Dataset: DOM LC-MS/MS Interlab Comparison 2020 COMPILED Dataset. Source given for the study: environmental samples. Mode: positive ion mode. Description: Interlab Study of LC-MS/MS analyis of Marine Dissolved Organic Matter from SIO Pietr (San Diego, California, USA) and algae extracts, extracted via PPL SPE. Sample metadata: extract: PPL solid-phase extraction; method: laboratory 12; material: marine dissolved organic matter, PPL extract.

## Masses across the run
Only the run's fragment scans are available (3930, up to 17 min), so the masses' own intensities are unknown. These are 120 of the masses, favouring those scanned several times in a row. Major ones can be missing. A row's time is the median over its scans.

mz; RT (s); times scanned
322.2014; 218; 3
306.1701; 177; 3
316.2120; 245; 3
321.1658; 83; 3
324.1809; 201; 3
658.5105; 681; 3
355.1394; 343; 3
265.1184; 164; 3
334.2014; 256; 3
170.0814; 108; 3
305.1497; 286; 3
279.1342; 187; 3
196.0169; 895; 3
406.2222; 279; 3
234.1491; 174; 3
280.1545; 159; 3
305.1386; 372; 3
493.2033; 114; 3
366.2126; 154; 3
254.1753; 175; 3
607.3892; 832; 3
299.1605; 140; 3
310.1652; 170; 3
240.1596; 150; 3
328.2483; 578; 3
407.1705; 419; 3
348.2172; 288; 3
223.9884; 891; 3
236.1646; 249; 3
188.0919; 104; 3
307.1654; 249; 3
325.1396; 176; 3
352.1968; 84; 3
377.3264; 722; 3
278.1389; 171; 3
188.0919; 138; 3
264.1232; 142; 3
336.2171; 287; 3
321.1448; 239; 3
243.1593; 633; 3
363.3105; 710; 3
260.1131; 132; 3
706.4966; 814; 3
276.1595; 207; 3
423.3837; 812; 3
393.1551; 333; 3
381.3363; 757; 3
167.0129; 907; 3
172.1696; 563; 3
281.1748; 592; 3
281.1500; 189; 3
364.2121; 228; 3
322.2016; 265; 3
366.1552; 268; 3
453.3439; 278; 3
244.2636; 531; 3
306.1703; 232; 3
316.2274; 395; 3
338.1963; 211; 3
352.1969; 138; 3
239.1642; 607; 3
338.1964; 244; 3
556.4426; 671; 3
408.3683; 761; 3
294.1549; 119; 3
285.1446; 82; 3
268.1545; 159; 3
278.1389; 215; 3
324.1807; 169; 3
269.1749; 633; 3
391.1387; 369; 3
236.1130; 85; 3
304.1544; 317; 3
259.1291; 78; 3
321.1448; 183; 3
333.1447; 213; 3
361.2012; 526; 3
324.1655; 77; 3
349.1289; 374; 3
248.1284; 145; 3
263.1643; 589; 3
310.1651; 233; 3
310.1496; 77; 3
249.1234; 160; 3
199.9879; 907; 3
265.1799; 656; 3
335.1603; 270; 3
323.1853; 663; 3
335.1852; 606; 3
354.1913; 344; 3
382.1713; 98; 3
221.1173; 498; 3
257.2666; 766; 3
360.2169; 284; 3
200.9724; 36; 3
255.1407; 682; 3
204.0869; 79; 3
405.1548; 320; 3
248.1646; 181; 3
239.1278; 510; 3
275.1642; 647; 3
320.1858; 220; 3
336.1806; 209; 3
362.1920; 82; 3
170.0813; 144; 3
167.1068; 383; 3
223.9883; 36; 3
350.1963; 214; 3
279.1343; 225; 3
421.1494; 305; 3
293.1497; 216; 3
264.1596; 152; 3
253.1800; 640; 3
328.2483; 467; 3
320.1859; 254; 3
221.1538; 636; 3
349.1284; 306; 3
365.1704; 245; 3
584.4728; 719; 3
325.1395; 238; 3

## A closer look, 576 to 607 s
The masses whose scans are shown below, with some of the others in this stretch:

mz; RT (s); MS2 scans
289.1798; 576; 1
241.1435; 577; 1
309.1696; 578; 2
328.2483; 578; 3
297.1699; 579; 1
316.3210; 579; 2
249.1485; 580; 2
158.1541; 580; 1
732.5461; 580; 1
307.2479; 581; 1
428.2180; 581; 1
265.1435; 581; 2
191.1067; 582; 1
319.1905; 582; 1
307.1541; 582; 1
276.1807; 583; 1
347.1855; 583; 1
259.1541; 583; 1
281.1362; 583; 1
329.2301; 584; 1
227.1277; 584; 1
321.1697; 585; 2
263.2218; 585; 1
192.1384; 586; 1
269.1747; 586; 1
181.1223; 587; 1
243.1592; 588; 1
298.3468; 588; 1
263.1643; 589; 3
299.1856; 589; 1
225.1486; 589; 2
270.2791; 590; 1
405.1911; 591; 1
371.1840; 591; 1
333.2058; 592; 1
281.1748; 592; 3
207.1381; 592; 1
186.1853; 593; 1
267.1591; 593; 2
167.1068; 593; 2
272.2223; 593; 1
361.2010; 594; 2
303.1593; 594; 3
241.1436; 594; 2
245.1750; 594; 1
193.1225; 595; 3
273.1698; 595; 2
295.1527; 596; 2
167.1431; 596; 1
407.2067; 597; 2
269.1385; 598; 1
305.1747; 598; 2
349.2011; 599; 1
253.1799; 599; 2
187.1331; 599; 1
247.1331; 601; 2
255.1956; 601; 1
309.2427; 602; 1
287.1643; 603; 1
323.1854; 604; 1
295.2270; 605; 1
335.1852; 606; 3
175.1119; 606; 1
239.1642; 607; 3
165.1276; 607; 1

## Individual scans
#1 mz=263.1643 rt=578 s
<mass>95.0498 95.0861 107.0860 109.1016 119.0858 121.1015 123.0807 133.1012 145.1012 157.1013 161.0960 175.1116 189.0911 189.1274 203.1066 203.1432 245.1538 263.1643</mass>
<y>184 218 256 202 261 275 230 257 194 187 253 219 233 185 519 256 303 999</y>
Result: Composition C16H23O3+; not identified further.
Peak formulas, by exact mass:
95.0498 C6H7O+
95.0861 C7H11+
107.0860 C8H11+
109.1016 C8H13+
119.0858 C9H11+
145.1012 C11H13+
157.1013 C12H13+
161.0960 C11H13O+
175.1116 C12H15O+ (loss of C4H8O2)
189.0911 C12H13O2+ (loss of C4H10O)
189.1274 C13H17O+ (loss of C3H6O2)
203.1066 C13H15O2+ (loss of C3H8O)
203.1432 C14H19O+ (loss of C2H4O2)
245.1538 C16H21O2+ (loss of H2O)
263.1643 precursor

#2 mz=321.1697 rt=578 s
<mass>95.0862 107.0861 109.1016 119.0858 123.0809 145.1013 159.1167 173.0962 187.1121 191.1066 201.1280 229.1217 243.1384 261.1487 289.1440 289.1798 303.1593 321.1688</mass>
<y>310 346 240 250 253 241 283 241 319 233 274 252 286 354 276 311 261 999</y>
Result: Composition C18H25O5+; not identified further.
Peak formulas, by exact mass:
95.0862 C7H11+
107.0861 C8H11+
109.1016 C8H13+
119.0858 C9H11+
145.1013 C11H13+
159.1167 C12H15+
173.0962 C12H13O+
187.1121 C13H15O+
191.1066 C12H15O2+
201.1280 C14H17O+
243.1384 C16H19O2+ (loss of C2H6O3)
261.1487 C16H21O3+ (loss of C2H4O2)
289.1440 C17H21O4+ (loss of CH4O)
303.1593 C18H23O4+ (loss of H2O)
321.1688 precursor

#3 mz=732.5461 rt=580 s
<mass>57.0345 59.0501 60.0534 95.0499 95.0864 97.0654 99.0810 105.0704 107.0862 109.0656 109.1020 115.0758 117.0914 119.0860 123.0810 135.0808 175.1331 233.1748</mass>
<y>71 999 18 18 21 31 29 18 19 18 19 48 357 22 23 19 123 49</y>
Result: Best structure, with high confidence: PPG (12), CC(O)COC(C)COC(C)COC(C)COC(C)COC(C)COC(C)COC(C)COC(C)COC(C)COC(C)COC(C)CO (C36H74O13, [M+NH4]+). Class: Organooxygen compounds.
Peak formulas, by exact mass:
57.0345 C3H5O+
59.0501 C3H7O+
115.0758 C6H11O2+
117.0914 C6H13O2+
175.1331 C9H19O3+
233.1748 C12H25O4+
Possible structures for C36H74O13 [M+NH4]+ (probability):
PPG (12), CC(O)COC(C)COC(C)COC(C)COC(C)COC(C)COC(C)COC(C)COC(C)COC(C)COC(C)COC(C)CO, p=0.92
other, p=0.08

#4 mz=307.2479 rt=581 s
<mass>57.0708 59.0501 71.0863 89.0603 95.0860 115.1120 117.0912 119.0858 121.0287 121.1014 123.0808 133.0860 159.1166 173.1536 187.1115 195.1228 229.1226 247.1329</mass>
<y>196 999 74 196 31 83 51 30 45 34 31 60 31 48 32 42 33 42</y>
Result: C16H35O5+; most likely C16H34O5 as [M+H]+. No structure assigned. Class: Organooxygen compounds.
Peak formulas, by exact mass:
57.0708 C4H9+
59.0501 C3H7O+
71.0863 C5H11+
89.0603 C4H9O2+
115.1120 C7H15O+
117.0912 C6H13O2+
173.1536 C10H21O2+
195.1228 C8H19O5+
Possible structures for C16H34O5 [M+H]+ (probability):
3-[3-[3-(3-butoxypropoxy)propoxy]propoxy]propan-1-ol, CCCCOCCCOCCCOCCCOCCCO, p=0.18
CCCCOCC(C)OCC(C)OCC(C)OCC(C)O, p=0.14
other, p=0.68

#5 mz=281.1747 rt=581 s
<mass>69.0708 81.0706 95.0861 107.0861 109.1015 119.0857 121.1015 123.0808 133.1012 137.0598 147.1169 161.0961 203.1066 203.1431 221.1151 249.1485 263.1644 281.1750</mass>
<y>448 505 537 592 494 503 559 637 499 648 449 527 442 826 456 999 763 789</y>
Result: Composition C16H25O4+; not identified further.
Peak formulas, by exact mass:
69.0708 C5H9+
81.0706 C6H9+
95.0861 C7H11+
107.0861 C8H11+
109.1015 C8H13+
119.0857 C9H11+
137.0598 C8H9O2+
147.1169 C11H15+
161.0961 C11H13O+
203.1066 C13H15O2+
203.1431 C14H19O+ (loss of C2H6O3)
249.1485 C15H21O3+ (loss of CH4O)
263.1644 C16H23O3+ (loss of H2O)
281.1750 precursor

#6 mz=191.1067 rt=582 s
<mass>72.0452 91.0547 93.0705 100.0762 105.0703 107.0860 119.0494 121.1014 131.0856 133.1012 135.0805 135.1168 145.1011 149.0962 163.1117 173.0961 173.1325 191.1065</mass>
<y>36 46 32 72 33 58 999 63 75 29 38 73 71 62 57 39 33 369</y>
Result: Composition C12H15O2+; not identified further.
Peak formulas, by exact mass:
91.0547 C7H7+
107.0860 C8H11+ (loss of C4H4O2)
119.0494 C8H7O+ (loss of C4H8O)
131.0856 C10H11+ (loss of C2H4O2)
135.1168 C10H15+ (loss of C2O2)
145.1011 C11H13+ (loss of CH2O2)
149.0962 C10H13O+ (loss of C2H2O)
163.1117 C11H15O+ (loss of CO)
191.1065 precursor

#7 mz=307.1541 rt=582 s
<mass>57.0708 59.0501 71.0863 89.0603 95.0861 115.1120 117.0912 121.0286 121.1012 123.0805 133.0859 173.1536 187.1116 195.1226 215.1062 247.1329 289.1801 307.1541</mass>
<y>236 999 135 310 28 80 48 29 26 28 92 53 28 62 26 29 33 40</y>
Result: C17H23O5+; most likely C17H22O5 as [M+H]+. No structure assigned.
Peak formulas, by exact mass:
57.0708 C4H9+
59.0501 C3H7O+
71.0863 C5H11+
115.1120 C7H15O+
117.0912 C6H13O2+
307.1541 precursor

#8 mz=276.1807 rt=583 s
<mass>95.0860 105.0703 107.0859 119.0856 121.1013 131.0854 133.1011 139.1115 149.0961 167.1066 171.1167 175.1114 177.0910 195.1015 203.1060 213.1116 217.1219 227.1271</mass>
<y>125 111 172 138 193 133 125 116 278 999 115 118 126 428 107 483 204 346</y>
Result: C13H26NO5+; most likely C13H22O5 as [M+NH4]+. No structure assigned.
Peak formulas, by exact mass:
95.0860 C7H11+
105.0703 C8H9+
107.0859 C8H11+
119.0856 C9H11+
131.0854 C10H11+
139.1115 C9H15O+
149.0961 C10H13O+
167.1066 C10H15O2+
175.1114 C12H15O+
177.0910 C11H13O2+
195.1015 C11H15O3+

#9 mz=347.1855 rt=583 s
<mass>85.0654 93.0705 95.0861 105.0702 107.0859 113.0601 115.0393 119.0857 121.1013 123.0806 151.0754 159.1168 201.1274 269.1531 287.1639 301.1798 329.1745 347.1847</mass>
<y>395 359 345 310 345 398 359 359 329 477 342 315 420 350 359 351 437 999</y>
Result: Composition C20H27O5+; not identified further.
Peak formulas, by exact mass:
85.0654 C5H9O+
93.0705 C7H9+
95.0861 C7H11+
105.0702 C8H9+
107.0859 C8H11+
113.0601 C6H9O2+
115.0393 C5H7O3+
119.0857 C9H11+
151.0754 C9H11O2+
159.1168 C12H15+
201.1274 C14H17O+
301.1798 C19H25O3+ (loss of CH2O2)
347.1847 precursor

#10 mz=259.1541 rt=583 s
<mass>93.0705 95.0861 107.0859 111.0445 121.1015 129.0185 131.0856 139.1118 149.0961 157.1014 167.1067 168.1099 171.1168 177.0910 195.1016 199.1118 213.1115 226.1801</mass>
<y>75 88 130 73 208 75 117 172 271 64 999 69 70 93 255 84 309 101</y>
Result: Appears at about the same time as scan 8, and together they fit one molecule, C13H22O5, as [M+NH4]+ there and [M+H]+ here. Tentatively dimethyl 4-oxoundecanedioate, COC(=O)CCCCCCC(=O)CCC(=O)OC or a related isomer (C13H22O5, [M+H]+).
Peak formulas, by exact mass:
93.0705 C7H9+
95.0861 C7H11+
107.0859 C8H11+
111.0445 C6H7O2+
129.0185 C5H5O4+
131.0856 C10H11+
139.1118 C9H15O+
149.0961 C10H13O+
157.1014 C12H13+
167.1067 C10H15O2+ (loss of C3H8O3)
177.0910 C11H13O2+
195.1016 C11H15O3+

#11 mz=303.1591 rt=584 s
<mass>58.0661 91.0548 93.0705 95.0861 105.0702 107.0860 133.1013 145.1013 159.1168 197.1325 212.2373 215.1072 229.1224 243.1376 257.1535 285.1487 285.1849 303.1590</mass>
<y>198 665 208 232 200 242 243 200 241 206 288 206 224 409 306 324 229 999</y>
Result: Composition C18H23O4+; not identified further.
Peak formulas, by exact mass:
91.0548 C7H7+
93.0705 C7H9+
95.0861 C7H11+
105.0702 C8H9+
107.0860 C8H11+
145.1013 C11H13+
159.1168 C12H15+
197.1325 C15H17+
215.1072 C14H15O2+ (loss of C4H8O2)
229.1224 C15H17O2+ (loss of C3H6O2)
257.1535 C17H21O2+ (loss of CH2O2)
285.1487 C18H21O3+ (loss of H2O)
303.1590 precursor

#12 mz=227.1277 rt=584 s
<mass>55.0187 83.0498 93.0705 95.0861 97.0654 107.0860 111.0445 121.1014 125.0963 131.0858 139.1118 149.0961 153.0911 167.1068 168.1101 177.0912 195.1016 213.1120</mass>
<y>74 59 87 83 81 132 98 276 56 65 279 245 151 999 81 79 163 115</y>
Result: Composition C12H19O4+; not identified further.
Peak formulas, by exact mass:
55.0187 C3H3O+
83.0498 C5H7O+
93.0705 C7H9+
95.0861 C7H11+
97.0654 C6H9O+
107.0860 C8H11+
111.0445 C6H7O2+
125.0963 C8H13O+
131.0858 C10H11+
139.1118 C9H15O+ (loss of C3H4O3)
149.0961 C10H13O+ (loss of C2H6O3)
153.0911 C9H13O2+ (loss of C3H6O2)
167.1068 C10H15O2+ (loss of C2H4O2)
177.0912 C11H13O2+
195.1016 C11H15O3+ (loss of CH4O)
213.1120 C11H17O4+ (loss of CH2)

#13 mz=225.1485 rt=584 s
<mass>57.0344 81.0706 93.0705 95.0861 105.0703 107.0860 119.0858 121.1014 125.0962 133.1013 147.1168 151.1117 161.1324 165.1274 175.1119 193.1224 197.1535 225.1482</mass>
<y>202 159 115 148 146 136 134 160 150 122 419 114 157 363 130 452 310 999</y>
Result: Composition C13H21O3+; not identified further.
Peak formulas, by exact mass:
57.0344 C3H5O+
81.0706 C6H9+
93.0705 C7H9+
95.0861 C7H11+
105.0703 C8H9+
107.0860 C8H11+
119.0858 C9H11+
125.0962 C8H13O+
147.1168 C11H15+ (loss of C2H6O3)
151.1117 C10H15O+ (loss of C3H6O2)
161.1324 C12H17+ (loss of CH2O2 + H2O)
165.1274 C11H17O+ (loss of C2H4O2)
175.1119 C12H15O+
193.1224 C12H17O2+ (loss of CH4O)
197.1535 C12H21O2+ (loss of CO)
225.1482 precursor

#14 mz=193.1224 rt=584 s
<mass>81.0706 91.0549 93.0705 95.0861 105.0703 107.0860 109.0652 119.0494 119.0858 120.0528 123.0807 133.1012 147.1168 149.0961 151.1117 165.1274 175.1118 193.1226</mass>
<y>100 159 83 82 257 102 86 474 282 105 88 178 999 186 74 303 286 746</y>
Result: Composition C12H17O2+; not identified further.
Peak formulas, by exact mass:
81.0706 C6H9+
91.0549 C7H7+
93.0705 C7H9+
95.0861 C7H11+ (loss of C5H6O2)
105.0703 C8H9+ (loss of C4H8O2)
107.0860 C8H11+ (loss of C4H6O2)
109.0652 C7H9O+ (loss of C5H8O)
119.0494 C8H7O+ (loss of C4H10O)
119.0858 C9H11+ (loss of C3H6O2)
147.1168 C11H15+ (loss of CH2O2)
149.0961 C10H13O+ (loss of C2H4O)
151.1117 C10H15O+ (loss of C2H2O)
165.1274 C11H17O+ (loss of CO)
175.1118 C12H15O+ (loss of H2O)
193.1226 precursor

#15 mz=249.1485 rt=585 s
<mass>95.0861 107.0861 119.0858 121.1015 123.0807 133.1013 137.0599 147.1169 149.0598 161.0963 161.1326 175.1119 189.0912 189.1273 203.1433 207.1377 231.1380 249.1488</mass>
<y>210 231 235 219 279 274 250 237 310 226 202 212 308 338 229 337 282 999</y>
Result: Composition C15H21O3+; not identified further.
Peak formulas, by exact mass:
95.0861 C7H11+
107.0861 C8H11+
119.0858 C9H11+
137.0599 C8H9O2+
147.1169 C11H15+
149.0598 C9H9O2+
161.0963 C11H13O+ (loss of C4H8O2)
161.1326 C12H17+ (loss of C3H4O3)
175.1119 C12H15O+ (loss of C3H6O2)
189.0912 C12H13O2+ (loss of C3H8O)
189.1273 C13H17O+ (loss of C2H4O2)
203.1433 C14H19O+ (loss of CH2O2)
207.1377 C13H19O2+ (loss of C2H2O)
231.1380 C15H19O2+ (loss of H2O)
249.1488 precursor

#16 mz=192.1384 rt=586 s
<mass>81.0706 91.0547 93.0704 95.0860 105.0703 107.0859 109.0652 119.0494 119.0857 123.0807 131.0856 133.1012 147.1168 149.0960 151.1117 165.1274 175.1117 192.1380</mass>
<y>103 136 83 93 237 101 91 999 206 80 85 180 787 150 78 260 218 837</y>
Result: Composition C12H18NO+; not identified further.
Peak formulas, by exact mass:
81.0706 C6H9+
91.0547 C7H7+
93.0704 C7H9+ (loss of C5H9NO)
95.0860 C7H11+ (loss of C5H7NO)
105.0703 C8H9+ (loss of C4H9NO)
107.0859 C8H11+ (loss of C4H7NO)
109.0652 C7H9O+ (loss of C5H9N)
119.0494 C8H7O+ (loss of C4H11N)
119.0857 C9H11+ (loss of C3H7NO)
131.0856 C10H11+ (loss of C2H7NO)
147.1168 C11H15+ (loss of CH3NO)
149.0960 C10H13O+ (loss of C2H5N)
151.1117 C10H15O+ (loss of C2H3N)
165.1274 C11H17O+ (loss of HCN)
175.1117 C12H15O+ (loss of NH3)
192.1380 precursor

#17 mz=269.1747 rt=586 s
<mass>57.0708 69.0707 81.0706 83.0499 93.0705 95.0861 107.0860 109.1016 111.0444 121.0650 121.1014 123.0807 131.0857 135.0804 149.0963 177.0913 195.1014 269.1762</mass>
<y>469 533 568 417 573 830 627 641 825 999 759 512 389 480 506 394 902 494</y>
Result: Composition C15H25O4+; not identified further.
Peak formulas, by exact mass:
57.0708 C4H9+
69.0707 C5H9+
81.0706 C6H9+
83.0499 C5H7O+
93.0705 C7H9+
95.0861 C7H11+
107.0860 C8H11+
109.1016 C8H13+
111.0444 C6H7O2+
121.0650 C8H9O+
131.0857 C10H11+
135.0804 C9H11O+
149.0963 C10H13O+
195.1014 C11H15O3+ (loss of C4H10O)
269.1762 precursor

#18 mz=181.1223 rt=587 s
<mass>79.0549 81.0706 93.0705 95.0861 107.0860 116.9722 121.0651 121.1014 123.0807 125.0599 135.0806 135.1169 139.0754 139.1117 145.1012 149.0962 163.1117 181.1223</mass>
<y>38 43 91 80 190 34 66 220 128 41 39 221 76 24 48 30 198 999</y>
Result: Putatively Dihydroactinidiolide (C11H16O2, [M+H]+): CC1(C)CCCC2(C)OC(=O)C=C12. Class: Organoheterocyclic compounds > Benzofurans.
Peak formulas, by exact mass:
79.0549 C6H7+
81.0706 C6H9+
93.0705 C7H9+ (loss of C4H8O2)
95.0861 C7H11+ (loss of C4H6O2)
107.0860 C8H11+ (loss of C3H6O2)
121.0651 C8H9O+ (loss of C3H8O)
125.0599 C7H9O2+ (loss of C4H8)
135.1169 C10H15+ (loss of CH2O2)
139.0754 C8H11O2+ (loss of C3H6)
145.1012 C11H13+ (loss of 2 H2O)
163.1117 C11H15O+ (loss of H2O)
181.1223 precursor

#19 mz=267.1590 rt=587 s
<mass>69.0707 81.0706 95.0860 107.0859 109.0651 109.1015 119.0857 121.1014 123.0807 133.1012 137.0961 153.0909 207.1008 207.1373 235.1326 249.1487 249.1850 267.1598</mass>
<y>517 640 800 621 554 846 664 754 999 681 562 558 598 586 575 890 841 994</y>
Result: Composition C15H23O4+; not identified further.
Peak formulas, by exact mass:
69.0707 C5H9+
81.0706 C6H9+
95.0860 C7H11+
107.0859 C8H11+
109.0651 C7H9O+
109.1015 C8H13+
119.0857 C9H11+
137.0961 C9H13O+
153.0909 C9H13O2+
249.1487 C15H21O3+ (loss of H2O)
267.1598 precursor

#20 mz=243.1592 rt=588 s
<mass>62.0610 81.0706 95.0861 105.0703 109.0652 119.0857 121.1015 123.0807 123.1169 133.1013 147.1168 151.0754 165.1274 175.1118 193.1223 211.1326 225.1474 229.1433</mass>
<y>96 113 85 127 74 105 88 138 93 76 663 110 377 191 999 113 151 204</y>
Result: Composition C13H23O4+; not identified further.
Peak formulas, by exact mass:
81.0706 C6H9+
95.0861 C7H11+
105.0703 C8H9+
109.0652 C7H9O+
119.0857 C9H11+
123.1169 C9H15+
147.1168 C11H15+
165.1274 C11H17O+ (loss of C2H6O3)
175.1118 C12H15O+
193.1223 C12H17O2+
229.1433 C12H21O4+ (loss of CH2)

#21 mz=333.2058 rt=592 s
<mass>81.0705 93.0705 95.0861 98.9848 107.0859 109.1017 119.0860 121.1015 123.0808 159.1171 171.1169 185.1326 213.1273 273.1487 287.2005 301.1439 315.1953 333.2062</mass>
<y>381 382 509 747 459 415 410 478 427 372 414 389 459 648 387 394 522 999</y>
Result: Composition C20H29O4+; not identified further.
Peak formulas, by exact mass:
81.0705 C6H9+
93.0705 C7H9+
95.0861 C7H11+
107.0859 C8H11+
109.1017 C8H13+
119.0860 C9H11+
159.1171 C12H15+
171.1169 C13H15+
185.1326 C14H17+
213.1273 C15H17O+
273.1487 C17H21O3+ (loss of C3H8O)
287.2005 C19H27O2+ (loss of CH2O2)
333.2062 precursor

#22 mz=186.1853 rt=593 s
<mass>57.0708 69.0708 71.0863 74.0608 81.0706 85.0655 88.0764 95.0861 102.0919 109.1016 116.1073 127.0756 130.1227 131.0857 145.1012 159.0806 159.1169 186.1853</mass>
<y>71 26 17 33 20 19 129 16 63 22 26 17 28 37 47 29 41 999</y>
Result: C11H24NO+; most likely C11H23NO as [M+H]+. No structure assigned.
Peak formulas, by exact mass:
57.0708 C4H9+
69.0708 C5H9+
71.0863 C5H11+
74.0608 C3H8NO+
81.0706 C6H9+
85.0655 C5H9O+
88.0764 C4H10NO+ (loss of C7H14)
95.0861 C7H11+
102.0919 C5H12NO+ (loss of C6H12)
109.1016 C8H13+
116.1073 C6H14NO+ (loss of C5H10)
130.1227 C7H16NO+ (loss of C4H8)
186.1853 precursor
Possible structures for C11H23NO [M+H]+ (probability):
undecanamide, CCCCCCCCCCC(N)=O, p=0.27
other, p=0.73

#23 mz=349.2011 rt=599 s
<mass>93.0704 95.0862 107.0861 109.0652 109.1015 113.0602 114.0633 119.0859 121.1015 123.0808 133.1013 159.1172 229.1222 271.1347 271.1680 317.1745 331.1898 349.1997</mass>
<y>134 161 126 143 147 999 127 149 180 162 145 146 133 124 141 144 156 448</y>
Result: C20H29O5+; most likely C20H28O5 as [M+H]+. No structure assigned.
Peak formulas, by exact mass:
93.0704 C7H9+
95.0862 C7H11+
107.0861 C8H11+
109.0652 C7H9O+
109.1015 C8H13+
113.0602 C6H9O2+
119.0859 C9H11+
159.1172 C12H15+
229.1222 C15H17O2+
271.1347 C17H19O3+
349.1997 precursor

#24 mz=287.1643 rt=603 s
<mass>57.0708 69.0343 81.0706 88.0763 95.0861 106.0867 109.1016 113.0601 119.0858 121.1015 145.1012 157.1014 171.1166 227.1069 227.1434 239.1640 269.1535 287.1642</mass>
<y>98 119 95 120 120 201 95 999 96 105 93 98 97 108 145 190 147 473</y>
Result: Composition C18H23O3+; not identified further.
Peak formulas, by exact mass:
57.0708 C4H9+
69.0343 C4H5O+
81.0706 C6H9+
95.0861 C7H11+
109.1016 C8H13+
113.0601 C6H9O2+
119.0858 C9H11+
145.1012 C11H13+
157.1014 C12H13+
171.1166 C13H15+
227.1069 C15H15O2+ (loss of C3H8O)
227.1434 C16H19O+ (loss of C2H4O2)
269.1535 C18H21O2+ (loss of H2O)
287.1642 precursor

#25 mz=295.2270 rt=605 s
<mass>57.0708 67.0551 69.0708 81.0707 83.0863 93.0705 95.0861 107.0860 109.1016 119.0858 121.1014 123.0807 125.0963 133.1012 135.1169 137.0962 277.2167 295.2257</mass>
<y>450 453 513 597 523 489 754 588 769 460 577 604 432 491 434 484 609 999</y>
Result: C18H30O3, [M+H]+: FA 18:3;O or an isomer (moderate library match). Belongs to fatty acid.
Peak formulas, by exact mass:
57.0708 C4H9+
67.0551 C5H7+
69.0708 C5H9+
81.0707 C6H9+
83.0863 C6H11+
93.0705 C7H9+
95.0861 C7H11+
107.0860 C8H11+
109.1016 C8H13+
119.0858 C9H11+
125.0963 C8H13O+
135.1169 C10H15+
137.0962 C9H13O+
277.2167 C18H29O2+ (loss of H2O)
295.2257 precursor

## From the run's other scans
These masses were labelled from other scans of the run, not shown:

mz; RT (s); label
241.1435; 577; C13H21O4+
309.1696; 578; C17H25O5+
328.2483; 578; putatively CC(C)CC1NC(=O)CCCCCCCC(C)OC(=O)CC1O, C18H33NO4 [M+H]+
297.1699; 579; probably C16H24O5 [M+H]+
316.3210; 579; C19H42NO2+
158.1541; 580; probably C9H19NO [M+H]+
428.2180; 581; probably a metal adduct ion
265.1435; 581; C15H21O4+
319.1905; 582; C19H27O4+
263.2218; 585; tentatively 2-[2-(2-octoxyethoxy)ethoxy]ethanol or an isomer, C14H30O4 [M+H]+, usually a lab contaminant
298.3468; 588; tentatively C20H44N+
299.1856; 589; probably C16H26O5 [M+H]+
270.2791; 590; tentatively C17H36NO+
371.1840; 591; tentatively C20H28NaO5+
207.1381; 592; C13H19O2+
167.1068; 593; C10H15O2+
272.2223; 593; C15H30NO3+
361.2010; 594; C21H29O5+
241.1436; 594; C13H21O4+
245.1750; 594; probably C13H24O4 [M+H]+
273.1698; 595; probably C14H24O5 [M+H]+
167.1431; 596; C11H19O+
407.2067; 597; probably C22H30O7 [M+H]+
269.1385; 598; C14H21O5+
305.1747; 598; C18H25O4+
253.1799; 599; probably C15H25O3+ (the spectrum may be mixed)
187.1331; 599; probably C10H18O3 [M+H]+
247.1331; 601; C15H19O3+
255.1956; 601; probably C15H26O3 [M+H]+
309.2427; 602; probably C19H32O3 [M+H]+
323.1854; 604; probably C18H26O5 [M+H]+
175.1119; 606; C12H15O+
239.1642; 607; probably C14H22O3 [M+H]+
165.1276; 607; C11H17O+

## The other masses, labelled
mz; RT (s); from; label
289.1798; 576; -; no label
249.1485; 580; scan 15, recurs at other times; C15H21O3+ (perhaps background, or a peak's tail)
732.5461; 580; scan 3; PPG (12), C36H74O13 [M+NH4]+, usually a lab contaminant
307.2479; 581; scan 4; probably C16H34O5 [M+H]+
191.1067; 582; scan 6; C12H15O2+
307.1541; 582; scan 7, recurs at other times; probably C17H22O5 [M+H]+ (perhaps background, or a peak's tail)
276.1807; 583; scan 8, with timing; probably [M+NH4]+ of the molecule that gives 259.1541 (tentatively dimethyl 4-oxoundecanedioate or an isomer)
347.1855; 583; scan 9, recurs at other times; C20H27O5+ (perhaps background, or a peak's tail)
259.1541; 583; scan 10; tentatively dimethyl 4-oxoundecanedioate or an isomer, C13H22O5 [M+H]+
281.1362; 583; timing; probably [M+Na]+ of the molecule that gives 259.1541 (tentatively dimethyl 4-oxoundecanedioate or an isomer)
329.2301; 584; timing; probably [M+Na]+ of the molecule that gives 307.2479 (C16H34O5)
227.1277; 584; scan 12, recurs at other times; C12H19O4+ (perhaps background, or a peak's tail)
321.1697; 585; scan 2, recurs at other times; C18H25O5+ (perhaps background, or a peak's tail)
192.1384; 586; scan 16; C12H18NO+
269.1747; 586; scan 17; C15H25O4+
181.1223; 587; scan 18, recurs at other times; putatively Dihydroactinidiolide, C11H16O2 [M+H]+ (perhaps background, or a peak's tail)
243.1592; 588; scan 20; C13H23O4+
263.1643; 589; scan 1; C16H23O3+
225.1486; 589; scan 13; C13H21O3+
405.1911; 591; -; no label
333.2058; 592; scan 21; C20H29O4+
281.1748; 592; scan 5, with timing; probably [M+H-H2O]+ of the molecule that gives 299.1856 (C16H26O5)
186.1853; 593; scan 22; probably C11H23NO [M+H]+
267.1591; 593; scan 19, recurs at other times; C15H23O4+ (perhaps background, or a peak's tail)
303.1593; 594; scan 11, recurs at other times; C18H23O4+ (perhaps background, or a peak's tail)
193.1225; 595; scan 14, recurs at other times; C12H17O2+ (perhaps background, or a peak's tail)
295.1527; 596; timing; probably [M+Na]+ of the molecule that gives 273.1698 (C14H24O5)
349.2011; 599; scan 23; probably C20H28O5 [M+H]+
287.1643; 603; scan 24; C18H23O3+
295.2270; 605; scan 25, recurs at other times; tentatively FA 18:3;O or an isomer, C18H30O3 [M+H]+ (perhaps background, or a peak's tail)
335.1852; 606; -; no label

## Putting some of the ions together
- At 581 s, 2 masses probably come from one molecule, C16H34O5: 307.2479 [M+H]+ and 329.2301 [M+Na]+.
- At 583 s, 3 masses probably come from one molecule, tentatively dimethyl 4-oxoundecanedioate or an isomer (C13H22O5): 259.1541 [M+H]+, 281.1362 [M+Na]+ and 276.1807 [M+NH4]+.
- At 589 s, 2 masses probably come from one molecule, C16H26O5: 299.1856 [M+H]+ and 281.1748 [M+H-H2O]+.
- At 595 s, 2 masses probably come from one molecule, C14H24O5: 273.1698 [M+H]+ and 295.1527 [M+Na]+.